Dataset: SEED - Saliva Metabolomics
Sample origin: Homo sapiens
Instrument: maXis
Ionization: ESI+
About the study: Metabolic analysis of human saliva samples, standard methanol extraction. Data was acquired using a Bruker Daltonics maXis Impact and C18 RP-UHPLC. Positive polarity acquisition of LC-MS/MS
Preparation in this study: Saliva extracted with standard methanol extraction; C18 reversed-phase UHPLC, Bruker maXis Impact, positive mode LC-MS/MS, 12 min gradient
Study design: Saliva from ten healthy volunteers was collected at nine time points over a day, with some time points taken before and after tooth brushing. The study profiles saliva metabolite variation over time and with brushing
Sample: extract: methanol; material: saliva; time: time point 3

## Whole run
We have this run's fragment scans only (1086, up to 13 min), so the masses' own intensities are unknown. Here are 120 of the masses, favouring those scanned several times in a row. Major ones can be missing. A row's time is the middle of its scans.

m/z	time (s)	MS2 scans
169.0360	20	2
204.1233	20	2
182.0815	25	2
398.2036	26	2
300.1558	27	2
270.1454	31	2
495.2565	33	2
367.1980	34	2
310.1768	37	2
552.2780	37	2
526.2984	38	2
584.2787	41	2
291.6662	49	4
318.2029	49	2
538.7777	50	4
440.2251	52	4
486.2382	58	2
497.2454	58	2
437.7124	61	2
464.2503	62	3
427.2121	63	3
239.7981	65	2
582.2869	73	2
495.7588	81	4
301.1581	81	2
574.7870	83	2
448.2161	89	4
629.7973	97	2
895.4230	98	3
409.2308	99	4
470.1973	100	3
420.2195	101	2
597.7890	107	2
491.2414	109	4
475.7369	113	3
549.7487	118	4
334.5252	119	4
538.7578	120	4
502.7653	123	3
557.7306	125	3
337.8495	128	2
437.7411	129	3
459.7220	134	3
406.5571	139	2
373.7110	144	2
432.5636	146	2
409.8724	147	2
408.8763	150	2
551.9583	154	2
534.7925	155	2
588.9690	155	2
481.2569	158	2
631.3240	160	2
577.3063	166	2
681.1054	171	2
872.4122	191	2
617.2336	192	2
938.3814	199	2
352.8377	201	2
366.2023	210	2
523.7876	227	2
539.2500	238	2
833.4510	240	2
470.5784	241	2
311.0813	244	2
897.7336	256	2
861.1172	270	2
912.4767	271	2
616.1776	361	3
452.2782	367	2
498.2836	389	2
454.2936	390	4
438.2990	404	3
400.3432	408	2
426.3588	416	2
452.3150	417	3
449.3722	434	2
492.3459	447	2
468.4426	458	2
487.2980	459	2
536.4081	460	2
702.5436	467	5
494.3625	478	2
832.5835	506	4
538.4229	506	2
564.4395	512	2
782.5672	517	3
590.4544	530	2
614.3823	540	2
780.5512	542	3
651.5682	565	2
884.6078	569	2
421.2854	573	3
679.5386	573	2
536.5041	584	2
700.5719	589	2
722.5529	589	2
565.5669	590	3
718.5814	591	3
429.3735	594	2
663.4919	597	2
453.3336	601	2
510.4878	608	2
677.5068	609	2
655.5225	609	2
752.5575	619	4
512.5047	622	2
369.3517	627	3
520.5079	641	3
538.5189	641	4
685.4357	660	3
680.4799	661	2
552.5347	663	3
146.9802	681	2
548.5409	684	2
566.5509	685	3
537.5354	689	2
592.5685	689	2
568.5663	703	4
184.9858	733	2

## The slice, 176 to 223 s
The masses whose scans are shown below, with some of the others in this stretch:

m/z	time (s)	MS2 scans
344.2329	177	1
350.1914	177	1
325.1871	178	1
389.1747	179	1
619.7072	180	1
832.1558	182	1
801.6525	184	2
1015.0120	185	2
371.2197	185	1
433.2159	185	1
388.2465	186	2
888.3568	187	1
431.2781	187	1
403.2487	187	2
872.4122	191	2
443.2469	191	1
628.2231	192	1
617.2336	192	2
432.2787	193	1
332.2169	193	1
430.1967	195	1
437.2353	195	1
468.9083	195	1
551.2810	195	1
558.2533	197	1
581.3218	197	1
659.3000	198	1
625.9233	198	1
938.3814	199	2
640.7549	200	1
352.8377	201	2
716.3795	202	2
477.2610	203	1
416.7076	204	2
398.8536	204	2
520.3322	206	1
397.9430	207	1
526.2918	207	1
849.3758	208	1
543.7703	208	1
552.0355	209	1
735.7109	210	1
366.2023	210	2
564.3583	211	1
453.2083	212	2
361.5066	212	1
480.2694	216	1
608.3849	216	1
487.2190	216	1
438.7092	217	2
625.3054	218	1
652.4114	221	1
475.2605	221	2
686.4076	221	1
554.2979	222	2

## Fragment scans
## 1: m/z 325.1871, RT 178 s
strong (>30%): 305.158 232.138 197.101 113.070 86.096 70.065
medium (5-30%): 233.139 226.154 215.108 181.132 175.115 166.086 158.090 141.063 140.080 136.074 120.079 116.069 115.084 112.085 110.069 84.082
Fragments with one fitting formula: 86.096 C5H12N+, 84.082 C5H10N+, 70.065 C4H8N+.

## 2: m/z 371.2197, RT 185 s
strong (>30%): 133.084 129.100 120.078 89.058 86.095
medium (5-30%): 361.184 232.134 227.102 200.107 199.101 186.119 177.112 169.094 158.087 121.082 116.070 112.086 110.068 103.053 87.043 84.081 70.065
Fragments with one fitting formula: 84.081 C5H10N+, 70.065 C4H8N+.

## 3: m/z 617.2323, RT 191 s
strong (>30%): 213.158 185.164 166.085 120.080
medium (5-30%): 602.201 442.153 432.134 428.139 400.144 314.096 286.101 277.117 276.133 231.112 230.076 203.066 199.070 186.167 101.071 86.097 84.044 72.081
Fragments with one fitting formula: 101.071 C4H9N2O+, 86.097 C5H12N+, 84.044 C4H6NO+, 72.081 C4H10N+.

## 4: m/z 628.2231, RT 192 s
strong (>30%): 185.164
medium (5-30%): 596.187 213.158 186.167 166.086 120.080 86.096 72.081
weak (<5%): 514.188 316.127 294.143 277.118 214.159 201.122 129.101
Fragments with one fitting formula: 86.096 C5H12N+, 72.081 C4H10N+.

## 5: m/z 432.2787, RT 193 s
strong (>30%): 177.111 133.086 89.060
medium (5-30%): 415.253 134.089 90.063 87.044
[M+NH4]+ of C18H38O10, probably Nonaethylene glycol, OCCOCCOCCOCCOCCOCCOCCOCCOCCO.
Peak assignments:
  415.253 = C18H39O10+ (NH3 lost)
  177.111 = C8H17O4+ (*CCOCCOCCOCCO)
  133.086 = C6H13O3+ (*CCOCCOCCO)
  89.060 = C4H9O2+ (*CCOCCO)
  87.044 = C4H7O2+
Structure candidates for C18H38O10 [M+NH4]+, most likely first:
  Nonaethylene glycol, OCCOCCOCCOCCOCCOCCOCCOCCOCCO: 87%
  not listed: 13%

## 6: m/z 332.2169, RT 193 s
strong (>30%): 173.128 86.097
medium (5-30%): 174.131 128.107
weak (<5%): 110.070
Likely formula C15H29N3O5 ([M+H]+, ion C15H30N3O5+).
Peak assignments:
  173.128 = C8H17N2O2+
  128.107 = C7H14NO+
  86.097 = C5H12N+
Structure candidates for C15H29N3O5 [M+H]+, most likely first:
  Ser-Ile-Ile, CCC(C)C(NC(=O)C(NC(=O)C(N)CO)C(C)CC)C(=O)O: 16%
  Ser-Ile-Leu, CCC(C)C(NC(=O)C(N)CO)C(=O)NC(CC(C)C)C(=O)O: 10%
  Ser-Leu-Leu, CC(C)CC(NC(=O)C(CC(C)C)NC(=O)C(N)CO)C(=O)O: 4%
  Ser-Leu-Ile, CCC(C)C(NC(=O)C(CC(C)C)NC(=O)C(N)CO)C(=O)O: 4%
  not listed: 66%

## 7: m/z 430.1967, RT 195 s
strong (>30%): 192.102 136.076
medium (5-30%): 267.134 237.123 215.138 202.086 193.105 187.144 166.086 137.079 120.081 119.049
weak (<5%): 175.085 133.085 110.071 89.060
[M+H]+ of C22H27N3O6; probably Tyr-Thr-Phe, CC(O)C(NC(=O)C(N)Cc1ccc(O)cc1)C(=O)NC(Cc1ccccc1)C(=O)O or a near isomer. Class: Carboxylic acids and derivatives.
Peak assignments:
  267.134 = C13H19N2O4+
  237.123 = C12H17N2O3+
  215.138 = C10H19N2O3+
  202.086 = C12H12NO2+
  192.102 = C11H14NO2+
  187.144 = C9H19N2O2+
  166.086 = C9H12NO2+
  136.076 = C8H10NO+
  120.081 = C8H10N+
  119.049 = C8H7O+
  110.071 = C5H8N3+

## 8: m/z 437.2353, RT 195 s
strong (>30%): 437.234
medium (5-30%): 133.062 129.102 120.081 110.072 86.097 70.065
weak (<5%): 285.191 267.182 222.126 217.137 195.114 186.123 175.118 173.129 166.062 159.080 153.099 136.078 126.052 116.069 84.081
Appears at about the same time as scan 5, and the two masses fit one molecule, C18H38O10, as [M+NH4]+ there and [M+Na]+ here. Going by this scan only: Fragments with one fitting formula: 120.081 C8H10N+, 86.097 C5H12N+, 84.081 C5H10N+, 70.065 C4H8N+.

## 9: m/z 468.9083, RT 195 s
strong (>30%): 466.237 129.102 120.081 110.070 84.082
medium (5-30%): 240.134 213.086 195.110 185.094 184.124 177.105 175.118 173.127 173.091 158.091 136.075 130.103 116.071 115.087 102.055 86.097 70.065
Fragments with one fitting formula: 120.081 C8H10N+, 116.071 C5H10NO2+, 115.087 C5H11N2O+, 102.055 C4H8NO2+, 86.097 C5H12N+, 84.082 C5H10N+, 70.065 C4H8N+.

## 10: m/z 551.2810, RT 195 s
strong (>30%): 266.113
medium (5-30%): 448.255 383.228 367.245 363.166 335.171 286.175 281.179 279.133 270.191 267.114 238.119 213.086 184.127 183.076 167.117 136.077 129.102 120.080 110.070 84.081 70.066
Likely formula C25H38N6O8 ([M+H]+, ion C25H39N6O8+). A better scan would help confirm this.
Peak assignments:
  448.255 = C22H34N5O5+
  363.166 = C17H23N4O5+
  270.191 = C12H24N5O2+
  266.113 = C12H16N3O4+
  238.119 = C11H16N3O3+
  129.102 = C6H13N2O+
  120.080 = C8H10N+
  84.081 = C5H10N+
  70.066 = C4H8N+

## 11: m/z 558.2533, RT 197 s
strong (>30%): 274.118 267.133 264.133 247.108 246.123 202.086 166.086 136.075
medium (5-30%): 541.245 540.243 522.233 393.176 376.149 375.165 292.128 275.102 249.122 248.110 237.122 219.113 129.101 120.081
Likely formula C27H35N5O8 ([M+H]+, ion C27H36N5O8+).
Peak assignments:
  540.243 = C27H34N5O7+ (H2O lost)
  522.233 = C27H32N5O6+ (2 H2O lost)
  393.176 = C18H25N4O6+
  292.128 = C14H18N3O4+
  274.118 = C14H16N3O3+
  264.133 = C13H18N3O3+
  247.108 = C13H15N2O3+
  246.123 = C13H16N3O2+
  219.113 = C12H15N2O2+
  202.086 = C12H12NO2+
  166.086 = C9H12NO2+
  136.075 = C8H10NO+
  120.081 = C8H10N+
Structure candidates for C27H35N5O8 [M+H]+, most likely first:
  CC(O)C(NC(=O)C(Cc1ccc(O)cc1)NC(=O)C(N)CCC(N)=O)C(=O)NC(Cc1ccccc1)C(=O)O (in silico): 23%
  not listed: 77%

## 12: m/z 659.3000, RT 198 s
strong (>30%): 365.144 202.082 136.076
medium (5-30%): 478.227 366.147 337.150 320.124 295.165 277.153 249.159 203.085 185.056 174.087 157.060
Likely formula C31H42N6O10 ([M+H]+, ion C31H43N6O10+).
Peak assignments:
  320.124 = C15H18N3O5+
  202.082 = C7H12N3O4+
  185.056 = C7H9N2O4+
  174.087 = C6H12N3O3+
  157.060 = C6H9N2O3+
  136.076 = C8H10NO+
Structure candidates for C31H42N6O10 [M+H]+, most likely first:
  CC(C)CC(NC(=O)C(Cc1ccc(O)cc1)NC(=O)C(CC(N)=O)NC(=O)C(N)CO)C(=O)NC(Cc1ccc(O)cc1)C(=O)O (in silico): 11%
  not listed: 89%

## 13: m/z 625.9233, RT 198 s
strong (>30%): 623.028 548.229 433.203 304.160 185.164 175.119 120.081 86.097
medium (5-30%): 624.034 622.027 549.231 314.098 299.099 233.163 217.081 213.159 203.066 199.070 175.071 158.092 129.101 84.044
Fragments with one fitting formula: 120.081 C8H10N+, 86.097 C5H12N+, 84.044 C4H6NO+.

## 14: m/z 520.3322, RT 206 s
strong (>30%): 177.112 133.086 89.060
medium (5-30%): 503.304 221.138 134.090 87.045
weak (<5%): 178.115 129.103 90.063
[M+NH4]+ of undecaethylene glycol (C22H46O12); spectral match. OCCOCCOCCOCCOCCOCCOCCOCCOCCOCCOCCO.
Peak assignments:
  503.304 = C22H47O12+ (NH3 lost)
  221.138 = C10H21O5+ (*CCOCCOCCOCCOCCO)
  177.112 = C8H17O4+ (*CCOCCOCCOCCO)
  133.086 = C6H13O3+ (*CCOCCOCCO)
  89.060 = C4H9O2+ (*CCOCCO)
  87.045 = C4H7O2+

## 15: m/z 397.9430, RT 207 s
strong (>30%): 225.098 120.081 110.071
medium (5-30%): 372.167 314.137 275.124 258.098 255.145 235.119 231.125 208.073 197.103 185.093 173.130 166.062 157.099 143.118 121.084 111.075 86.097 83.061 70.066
Fragments with one fitting formula: 120.081 C8H10N+, 86.097 C5H12N+, 83.061 C4H7N2+, 70.066 C4H8N+.

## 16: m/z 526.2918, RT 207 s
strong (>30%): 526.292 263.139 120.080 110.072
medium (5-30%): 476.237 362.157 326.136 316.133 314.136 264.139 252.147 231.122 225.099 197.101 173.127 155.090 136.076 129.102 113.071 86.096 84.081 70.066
Fragments with one fitting formula: 113.071 C5H9N2O+, 86.096 C5H12N+, 84.081 C5H10N+, 70.066 C4H8N+. Ranked ion formulas (unconfirmed): C29H40N3O6+ 0.17.

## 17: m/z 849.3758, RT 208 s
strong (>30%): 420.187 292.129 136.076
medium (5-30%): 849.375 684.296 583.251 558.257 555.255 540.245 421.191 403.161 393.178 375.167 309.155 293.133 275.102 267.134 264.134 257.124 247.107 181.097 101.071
Likely formula C41H52N8O12 ([M+H]+, ion C41H53N8O12+).
Peak assignments:
  849.375 = C41H53N8O12+ precursor
  264.134 = C13H18N3O3+
  181.097 = C9H13N2O2+
  136.076 = C8H10NO+
  101.071 = C4H9N2O+
Structure candidates for C41H52N8O12 [M+H]+, most likely first:
  CC(O)C(NC(=O)C(Cc1ccc(O)cc1)NC(=O)C(CCC(N)=O)NC(=O)C(CCC(N)=O)NC(=O)C(N)Cc1ccc(O)cc1)C(=O)NC(Cc1ccccc1)C(=O)O (in silico): 19%
  not listed: 81%

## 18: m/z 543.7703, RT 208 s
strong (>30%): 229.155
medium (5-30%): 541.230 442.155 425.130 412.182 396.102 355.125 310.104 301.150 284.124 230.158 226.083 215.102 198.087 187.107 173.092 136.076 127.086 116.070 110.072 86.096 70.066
Fragments with one fitting formula: 116.070 C5H10NO2+, 86.096 C5H12N+, 70.066 C4H8N+.

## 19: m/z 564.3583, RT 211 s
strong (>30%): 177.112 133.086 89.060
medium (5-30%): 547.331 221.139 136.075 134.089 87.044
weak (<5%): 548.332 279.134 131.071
Tentative: dodecaethylene glycol (C24H50O13, [M+NH4]+), O(CCOCCOCCO)CCOCCOCCOCCOCCOCCOCCOCCOCCO, or a close isomer.
Peak assignments:
  547.331 = C24H51O13+ (NH3 lost)
  221.139 = C10H21O5+
  177.112 = C8H17O4+
  133.086 = C6H13O3+
  131.071 = C6H11O3+
  89.060 = C4H9O2+
  87.044 = C4H7O2+

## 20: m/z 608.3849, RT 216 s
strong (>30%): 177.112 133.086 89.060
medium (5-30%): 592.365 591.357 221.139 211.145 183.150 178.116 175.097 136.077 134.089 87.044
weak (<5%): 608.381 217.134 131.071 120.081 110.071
[M+NH4]+ of C26H54O14. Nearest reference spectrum HO-PEG13-OH, OCCOCCOCCOCCOCCOCCOCCOCCOCCOCCOCCOCCOCCO; the fit is partial, so an isomer is as likely.
Peak assignments:
  608.381 = C26H58NO14+ precursor
  221.139 = C10H21O5+
  177.112 = C8H17O4+
  133.086 = C6H13O3+
  89.060 = C4H9O2+
  87.044 = C4H7O2+

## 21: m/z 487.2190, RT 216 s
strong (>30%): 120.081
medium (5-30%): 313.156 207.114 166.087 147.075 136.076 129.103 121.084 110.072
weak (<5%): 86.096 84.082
Likely formula C24H30N4O7 ([M+H]+, ion C24H31N4O7+).
Peak assignments:
  313.156 = C18H21N2O3+
  207.114 = C11H15N2O2+
  166.087 = C9H12NO2+
  136.076 = C8H10NO+
  129.103 = C6H13N2O+
  120.081 = C8H10N+
  110.072 = C5H8N3+
  86.096 = C5H12N+
Structure candidates for C24H30N4O7 [M+H]+, most likely first:
  NC(CO)C(=O)NC(CO)C(=O)NC(Cc1ccccc1)C(=O)NC(Cc1ccccc1)C(=O)O (in silico): 21%
  not listed: 79%

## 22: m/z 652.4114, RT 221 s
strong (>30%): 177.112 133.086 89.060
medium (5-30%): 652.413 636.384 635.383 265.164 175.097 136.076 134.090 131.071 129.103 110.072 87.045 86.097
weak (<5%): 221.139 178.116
Composition C28H62NO15+; not identified further.
Peak assignments:
  652.413 = C28H62NO15+ precursor
  635.383 = C28H59O15+ (NH3 lost)
  265.164 = C12H25O6+
  221.139 = C10H21O5+
  177.112 = C8H17O4+
  175.097 = C8H15O4+
  133.086 = C6H13O3+
  131.071 = C6H11O3+
  89.060 = C4H9O2+
  87.045 = C4H7O2+

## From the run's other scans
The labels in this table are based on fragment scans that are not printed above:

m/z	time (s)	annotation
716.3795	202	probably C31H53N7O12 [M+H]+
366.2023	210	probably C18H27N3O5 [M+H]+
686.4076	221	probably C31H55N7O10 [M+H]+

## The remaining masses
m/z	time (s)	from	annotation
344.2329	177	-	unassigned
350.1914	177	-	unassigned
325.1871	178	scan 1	unassigned
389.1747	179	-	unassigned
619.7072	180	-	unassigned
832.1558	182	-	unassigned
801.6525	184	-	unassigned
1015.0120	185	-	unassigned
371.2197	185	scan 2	unassigned
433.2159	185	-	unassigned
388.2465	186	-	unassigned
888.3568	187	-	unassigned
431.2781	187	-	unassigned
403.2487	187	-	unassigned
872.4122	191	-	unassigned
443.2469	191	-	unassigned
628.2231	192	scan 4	unassigned
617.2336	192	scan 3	unassigned
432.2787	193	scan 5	likely Nonaethylene glycol, C18H38O10 [M+NH4]+, usually a lab contaminant
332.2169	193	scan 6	probably C15H29N3O5 [M+H]+
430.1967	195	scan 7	likely Tyr-Thr-Phe or an isomer, C22H27N3O6 [M+H]+
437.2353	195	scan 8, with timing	probably [M+Na]+ of the molecule that gives 432.2787 (likely Nonaethylene glycol), usually a lab contaminant
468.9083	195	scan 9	unassigned
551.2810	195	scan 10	probably C25H38N6O8 [M+H]+
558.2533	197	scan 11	probably C27H35N5O8 [M+H]+
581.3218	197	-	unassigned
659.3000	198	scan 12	probably C31H42N6O10 [M+H]+
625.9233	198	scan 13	unassigned
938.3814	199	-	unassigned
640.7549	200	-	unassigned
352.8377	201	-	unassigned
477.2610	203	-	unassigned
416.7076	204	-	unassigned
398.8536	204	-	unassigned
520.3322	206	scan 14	putatively undecaethylene glycol, C22H46O12 [M+NH4]+, usually a lab contaminant
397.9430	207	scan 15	unassigned
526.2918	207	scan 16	unassigned
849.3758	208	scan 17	probably C41H52N8O12 [M+H]+
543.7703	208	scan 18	unassigned
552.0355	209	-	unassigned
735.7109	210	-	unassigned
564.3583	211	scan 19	tentatively dodecaethylene glycol or an isomer, C24H50O13 [M+NH4]+, usually a lab contaminant
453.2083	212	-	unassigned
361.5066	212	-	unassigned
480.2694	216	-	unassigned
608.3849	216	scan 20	tentatively HO-PEG13-OH or an isomer, C26H54O14 [M+NH4]+, usually a lab contaminant
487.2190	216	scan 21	probably C24H30N4O7 [M+H]+
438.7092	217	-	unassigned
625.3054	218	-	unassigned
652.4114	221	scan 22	C28H62NO15+
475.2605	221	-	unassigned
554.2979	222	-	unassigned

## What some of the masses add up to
- At 193 s, 2 masses probably come from one molecule, likely Nonaethylene glycol (C18H38O10), usually a lab contaminant: 432.2787 [M+NH4]+ and 437.2353 [M+Na]+.